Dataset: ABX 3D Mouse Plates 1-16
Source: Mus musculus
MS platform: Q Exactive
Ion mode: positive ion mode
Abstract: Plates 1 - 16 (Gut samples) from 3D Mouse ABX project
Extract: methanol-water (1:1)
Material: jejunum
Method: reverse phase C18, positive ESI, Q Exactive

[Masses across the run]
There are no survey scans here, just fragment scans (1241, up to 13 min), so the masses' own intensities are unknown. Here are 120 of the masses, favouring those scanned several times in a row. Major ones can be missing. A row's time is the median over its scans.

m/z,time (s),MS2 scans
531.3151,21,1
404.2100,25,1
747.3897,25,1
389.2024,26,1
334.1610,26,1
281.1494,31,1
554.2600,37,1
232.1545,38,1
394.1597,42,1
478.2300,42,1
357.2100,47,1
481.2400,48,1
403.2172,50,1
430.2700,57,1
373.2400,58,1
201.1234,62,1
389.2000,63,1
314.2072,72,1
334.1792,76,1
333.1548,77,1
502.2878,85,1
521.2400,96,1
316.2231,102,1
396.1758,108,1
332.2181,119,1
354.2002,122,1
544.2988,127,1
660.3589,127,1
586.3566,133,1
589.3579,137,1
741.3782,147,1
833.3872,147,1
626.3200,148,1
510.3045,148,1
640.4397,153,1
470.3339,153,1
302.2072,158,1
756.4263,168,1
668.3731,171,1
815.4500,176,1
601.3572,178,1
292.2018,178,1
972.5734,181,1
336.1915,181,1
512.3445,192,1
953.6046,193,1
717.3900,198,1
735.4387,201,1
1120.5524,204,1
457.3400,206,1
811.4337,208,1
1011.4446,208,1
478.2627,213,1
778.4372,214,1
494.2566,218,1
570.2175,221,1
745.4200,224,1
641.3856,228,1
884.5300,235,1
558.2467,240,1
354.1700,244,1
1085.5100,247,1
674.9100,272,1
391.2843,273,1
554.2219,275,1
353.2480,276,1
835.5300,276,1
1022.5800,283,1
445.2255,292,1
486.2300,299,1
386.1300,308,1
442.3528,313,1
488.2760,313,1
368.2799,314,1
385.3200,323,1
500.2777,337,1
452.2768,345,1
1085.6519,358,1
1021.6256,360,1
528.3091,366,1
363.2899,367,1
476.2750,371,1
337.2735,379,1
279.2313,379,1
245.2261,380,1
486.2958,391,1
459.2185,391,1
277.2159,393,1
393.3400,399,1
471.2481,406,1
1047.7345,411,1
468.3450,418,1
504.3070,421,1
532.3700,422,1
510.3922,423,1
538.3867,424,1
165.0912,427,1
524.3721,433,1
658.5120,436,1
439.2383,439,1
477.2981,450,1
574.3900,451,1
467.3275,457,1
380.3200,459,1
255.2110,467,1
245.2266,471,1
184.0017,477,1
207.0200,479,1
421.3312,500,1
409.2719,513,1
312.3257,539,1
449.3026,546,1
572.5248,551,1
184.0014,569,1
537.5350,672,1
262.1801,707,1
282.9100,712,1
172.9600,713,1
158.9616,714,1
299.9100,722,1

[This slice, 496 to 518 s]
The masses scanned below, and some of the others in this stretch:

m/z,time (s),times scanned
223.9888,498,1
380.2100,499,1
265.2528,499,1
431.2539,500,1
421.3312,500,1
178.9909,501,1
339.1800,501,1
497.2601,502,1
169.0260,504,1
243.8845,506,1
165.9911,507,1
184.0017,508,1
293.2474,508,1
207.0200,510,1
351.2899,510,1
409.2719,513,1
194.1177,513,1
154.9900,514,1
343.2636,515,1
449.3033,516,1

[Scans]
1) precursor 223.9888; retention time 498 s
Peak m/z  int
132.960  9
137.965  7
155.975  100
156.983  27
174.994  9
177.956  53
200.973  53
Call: Likely inorganic or metal-containing ion. Confidence 0.80.

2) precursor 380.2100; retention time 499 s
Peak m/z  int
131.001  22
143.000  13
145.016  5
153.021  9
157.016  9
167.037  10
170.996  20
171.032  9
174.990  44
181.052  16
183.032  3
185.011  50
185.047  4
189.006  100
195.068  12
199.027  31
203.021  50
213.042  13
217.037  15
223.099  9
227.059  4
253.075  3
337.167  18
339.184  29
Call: Likely metal adduct ion. Confidence 0.87.

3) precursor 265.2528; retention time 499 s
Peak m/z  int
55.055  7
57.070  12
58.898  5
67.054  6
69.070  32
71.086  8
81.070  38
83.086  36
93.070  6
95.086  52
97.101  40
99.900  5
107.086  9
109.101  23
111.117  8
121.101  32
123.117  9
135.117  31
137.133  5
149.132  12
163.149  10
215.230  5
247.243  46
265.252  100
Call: C18H34O2, seen as [M+H-H2O]+: FA 18:1. Compound class: fatty acid.
Peak assignments: m/z 55.055 C4H7+; m/z 57.070 C4H9+; m/z 67.054 C5H7+; m/z 69.070 C5H9+; m/z 71.086 C5H11+; m/z 81.070 C6H9+; m/z 83.086 C6H11+; m/z 93.070 C7H9+; m/z 95.086 C7H11+; m/z 97.101 C7H13+; m/z 107.086 C8H11+; m/z 109.101 C8H13+; m/z 111.117 C8H15+; m/z 121.101 C9H13+; m/z 123.117 C9H15+; m/z 135.117 C10H15+; m/z 137.133 C10H17+; m/z 149.132 C11H17+; m/z 163.149 C12H19+; m/z 247.243 C18H31+ loss of H2O; m/z 265.252 C18H33O+ (precursor)

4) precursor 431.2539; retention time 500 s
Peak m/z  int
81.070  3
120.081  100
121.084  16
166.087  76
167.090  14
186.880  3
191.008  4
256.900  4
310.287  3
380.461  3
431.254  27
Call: Best ion formula, uncertain: C24H35N2O5+. This scan alone may not settle the call. Confidence 0.83.
Peak assignments: m/z 120.081 C8H10N+; m/z 166.087 C9H12NO2+; m/z 431.254 C24H35N2O5+ (precursor)

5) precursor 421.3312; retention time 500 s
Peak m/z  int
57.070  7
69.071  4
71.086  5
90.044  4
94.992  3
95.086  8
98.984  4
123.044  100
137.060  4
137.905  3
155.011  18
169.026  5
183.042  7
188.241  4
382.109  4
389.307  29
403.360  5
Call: Ion C26H45O4+, likely [M+H]+ of C26H44O4; structure open. Confidence 0.93.
Peak assignments: m/z 57.070 C4H9+; m/z 69.071 C5H9+; m/z 71.086 C5H11+; m/z 95.086 C7H11+; m/z 123.044 C7H7O2+; m/z 137.060 C8H9O2+; m/z 389.307 C25H41O3+ loss of CH4O

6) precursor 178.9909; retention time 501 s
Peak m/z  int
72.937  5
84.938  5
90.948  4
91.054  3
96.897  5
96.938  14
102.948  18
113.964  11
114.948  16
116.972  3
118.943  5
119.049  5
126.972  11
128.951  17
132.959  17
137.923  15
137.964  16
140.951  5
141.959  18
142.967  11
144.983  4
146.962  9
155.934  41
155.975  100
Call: Likely inorganic or metal-containing ion. Confidence 0.80.

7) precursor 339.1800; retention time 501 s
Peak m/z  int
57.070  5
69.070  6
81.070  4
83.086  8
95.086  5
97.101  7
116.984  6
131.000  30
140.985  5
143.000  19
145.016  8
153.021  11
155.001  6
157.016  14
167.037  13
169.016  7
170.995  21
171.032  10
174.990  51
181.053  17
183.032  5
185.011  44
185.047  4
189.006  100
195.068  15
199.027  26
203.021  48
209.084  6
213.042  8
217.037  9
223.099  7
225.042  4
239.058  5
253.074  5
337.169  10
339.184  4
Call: Likely metal adduct ion. Confidence 0.66.

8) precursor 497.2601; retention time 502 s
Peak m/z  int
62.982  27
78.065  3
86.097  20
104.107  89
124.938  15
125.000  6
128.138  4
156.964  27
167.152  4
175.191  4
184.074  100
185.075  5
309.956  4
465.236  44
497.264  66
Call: By mass alone: 104.107 C5H14NO+, 86.097 C5H12N+.

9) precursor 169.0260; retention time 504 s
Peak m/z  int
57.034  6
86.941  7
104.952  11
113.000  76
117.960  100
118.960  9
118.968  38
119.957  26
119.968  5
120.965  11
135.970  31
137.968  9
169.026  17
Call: The ion is C4H10O5P+. This scan alone may not settle the call. Some main peaks are unassigned, so the spectrum may be mixed.

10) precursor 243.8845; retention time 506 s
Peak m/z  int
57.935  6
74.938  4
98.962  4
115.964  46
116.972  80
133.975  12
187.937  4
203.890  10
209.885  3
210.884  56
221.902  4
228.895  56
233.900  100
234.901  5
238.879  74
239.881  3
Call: Likely inorganic or metal-containing ion. Confidence 0.80.

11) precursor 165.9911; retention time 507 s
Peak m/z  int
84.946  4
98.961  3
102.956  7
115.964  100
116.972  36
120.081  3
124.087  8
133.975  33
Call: Likely inorganic or metal-containing ion. Confidence 0.80.

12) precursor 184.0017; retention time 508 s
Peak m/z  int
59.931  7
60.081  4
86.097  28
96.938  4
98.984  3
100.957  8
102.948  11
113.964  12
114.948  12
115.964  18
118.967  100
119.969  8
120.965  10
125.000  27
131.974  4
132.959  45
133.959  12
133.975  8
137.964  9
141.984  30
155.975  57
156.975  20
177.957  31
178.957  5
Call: Likely inorganic or metal-containing ion. Confidence 0.80.

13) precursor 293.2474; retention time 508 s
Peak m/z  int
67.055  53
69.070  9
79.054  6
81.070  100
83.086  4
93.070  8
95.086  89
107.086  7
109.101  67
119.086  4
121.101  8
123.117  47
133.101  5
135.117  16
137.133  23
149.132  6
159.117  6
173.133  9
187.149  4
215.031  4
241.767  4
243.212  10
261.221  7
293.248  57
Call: Tentatively the lipid FA 18:3 methyl ester (C19H32O2, [M+H]+). Confidence 0.54.
Peak assignments: m/z 67.055 C5H7+; m/z 69.070 C5H9+; m/z 79.054 C6H7+; m/z 81.070 C6H9+; m/z 83.086 C6H11+; m/z 93.070 C7H9+; m/z 95.086 C7H11+; m/z 107.086 C8H11+; m/z 109.101 C8H13+; m/z 121.101 C9H13+; m/z 123.117 C9H15+; m/z 133.101 C10H13+; m/z 135.117 C10H15+; m/z 137.133 C10H17+; m/z 149.132 C11H17+; m/z 159.117 C12H15+; m/z 243.212 C18H27+; m/z 261.221 C18H29O+ loss of CH4O; m/z 293.248 C19H33O2+ (precursor)

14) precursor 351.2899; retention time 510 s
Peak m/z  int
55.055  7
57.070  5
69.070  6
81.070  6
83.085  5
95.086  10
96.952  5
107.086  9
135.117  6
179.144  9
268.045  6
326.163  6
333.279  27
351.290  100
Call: [M+H]+ of C22H38O3; a weak lead is 3,4-Dimethyl-5-pentyl-2-furanundecanoic acid, CCCCCc1oc(CCCCCCCCCCC(=O)O)c(C)c1C or something close to it. Confidence 0.57.
Peak assignments: m/z 55.055 C4H7+; m/z 57.070 C4H9+; m/z 69.070 C5H9+; m/z 81.070 C6H9+; m/z 83.085 C6H11+; m/z 95.086 C7H11+; m/z 107.086 C8H11+; m/z 135.117 C10H15+; m/z 179.144 C12H19O+; m/z 333.279 C22H37O2+ loss of H2O; m/z 351.290 C22H39O3+ (precursor)

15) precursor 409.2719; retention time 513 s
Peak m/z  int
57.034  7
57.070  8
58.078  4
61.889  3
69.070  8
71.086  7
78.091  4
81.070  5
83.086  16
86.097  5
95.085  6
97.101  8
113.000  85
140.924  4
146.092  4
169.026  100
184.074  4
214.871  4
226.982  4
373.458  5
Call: Ion C20H42O6P+, likely [M+H]+ of C20H41O6P; structure open. Confidence 0.88.
Peak assignments: m/z 57.034 C3H5O+; m/z 57.070 C4H9+; m/z 69.070 C5H9+; m/z 71.086 C5H11+; m/z 81.070 C6H9+; m/z 83.086 C6H11+; m/z 95.085 C7H11+; m/z 97.101 C7H13+; m/z 113.000 CH6O4P+; m/z 169.026 C4H10O5P+
Structure candidates for C20H41O6P [M+H]+, most likely first: CCCCCCCCCCCCCCCC1OCC(COP(=O)(O)OC)O1 (in silico) 19%; none of these 81%

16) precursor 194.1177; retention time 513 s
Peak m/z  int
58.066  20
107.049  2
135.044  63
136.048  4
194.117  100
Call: [M]+ of C11H16NO2; best candidate, uncertain: (4-carboxyphenyl)methyl-trimethylazanium, C[N+](C)(C)Cc1ccc(C(=O)O)cc1. Confidence 0.58.
Peak assignments: m/z 58.066 C3H8N+; m/z 135.044 C8H7O2+ loss of C3H9N; m/z 194.117 C11H16NO2+ (precursor)
Structure candidates for C11H16NO2 [M]+, most likely first: (4-carboxyphenyl)methyl-trimethylazanium, C[N+](C)(C)Cc1ccc(C(=O)O)cc1 58%; (3-carboxyphenyl)methyl-trimethylazanium, C[N+](C)(C)Cc1cccc(C(=O)O)c1 6%; none of these 36%

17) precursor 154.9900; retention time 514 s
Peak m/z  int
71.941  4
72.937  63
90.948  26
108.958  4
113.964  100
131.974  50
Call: Likely inorganic or metal-containing ion. Confidence 0.80.

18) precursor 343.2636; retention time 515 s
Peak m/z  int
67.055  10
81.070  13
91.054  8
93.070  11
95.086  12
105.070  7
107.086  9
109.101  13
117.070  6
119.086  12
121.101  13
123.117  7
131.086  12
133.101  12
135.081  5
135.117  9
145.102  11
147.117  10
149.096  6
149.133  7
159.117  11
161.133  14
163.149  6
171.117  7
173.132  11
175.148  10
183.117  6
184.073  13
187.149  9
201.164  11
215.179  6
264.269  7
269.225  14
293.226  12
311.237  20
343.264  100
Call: Precursor loses CH4O to 311.237. By mass alone: 173.132 C13H17+, 171.117 C13H15+, 163.149 C12H19+, 161.133 C12H17+, 159.117 C12H15+, 149.133 C11H17+, 149.096 C10H13O+, 147.117 C11H15+, 145.102 C11H13+, 135.117 C10H15+, 135.081 C9H11O+, 133.101 C10H13+, 131.086 C10H11+, 123.117 C9H15+, 121.101 C9H13+, 119.086 C9H11+, 117.070 C9H9+, 109.101 C8H13+, 107.086 C8H11+, 105.070 C8H9+, 95.086 C7H11+, 93.070 C7H9+, 91.054 C7H7+, 81.070 C6H9+, 67.055 C5H7+.

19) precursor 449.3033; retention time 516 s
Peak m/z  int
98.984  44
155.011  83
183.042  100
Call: Best ion formula, uncertain: C23H46O6P+. This scan alone may not settle the call. Confidence 0.70.
Peak assignments: m/z 98.984 H4O4P+; m/z 155.011 C3H8O5P+; m/z 183.042 C5H12O5P+

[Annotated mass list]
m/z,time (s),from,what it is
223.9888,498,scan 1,probably an inorganic or metal-containing ion
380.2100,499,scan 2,probably a metal adduct ion
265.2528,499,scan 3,"putatively FA 18:1, C18H34O2 [M+H-H2O]+"
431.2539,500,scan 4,tentatively C24H35N2O5+
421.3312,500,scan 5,probably C26H44O4 [M+H]+
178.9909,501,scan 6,probably an inorganic or metal-containing ion
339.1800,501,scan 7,probably a metal adduct ion
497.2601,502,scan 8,unknown
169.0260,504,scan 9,probably C4H10O5P+ (the spectrum may be mixed)
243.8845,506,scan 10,probably an inorganic or metal-containing ion
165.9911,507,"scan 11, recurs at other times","probably an inorganic or metal-containing ion (perhaps background, or a peak's tail)"
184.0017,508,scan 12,probably an inorganic or metal-containing ion
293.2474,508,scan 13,"tentatively FA 18:3 methyl ester, C19H32O2 [M+H]+"
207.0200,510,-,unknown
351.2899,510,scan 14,"tentatively 3,4-Dimethyl-5-pentyl-2-furanundecanoic acid or an isomer, C22H38O3 [M+H]+"
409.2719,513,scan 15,probably C20H41O6P [M+H]+
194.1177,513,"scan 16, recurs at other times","tentatively (4-carboxyphenyl)methyl-trimethylazanium, C11H16NO2 [M]+, usually a lab contaminant (perhaps background, or a peak's tail)"
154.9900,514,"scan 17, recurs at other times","probably an inorganic or metal-containing ion (perhaps background, or a peak's tail)"
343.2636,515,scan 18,unknown
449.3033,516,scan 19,tentatively C23H46O6P+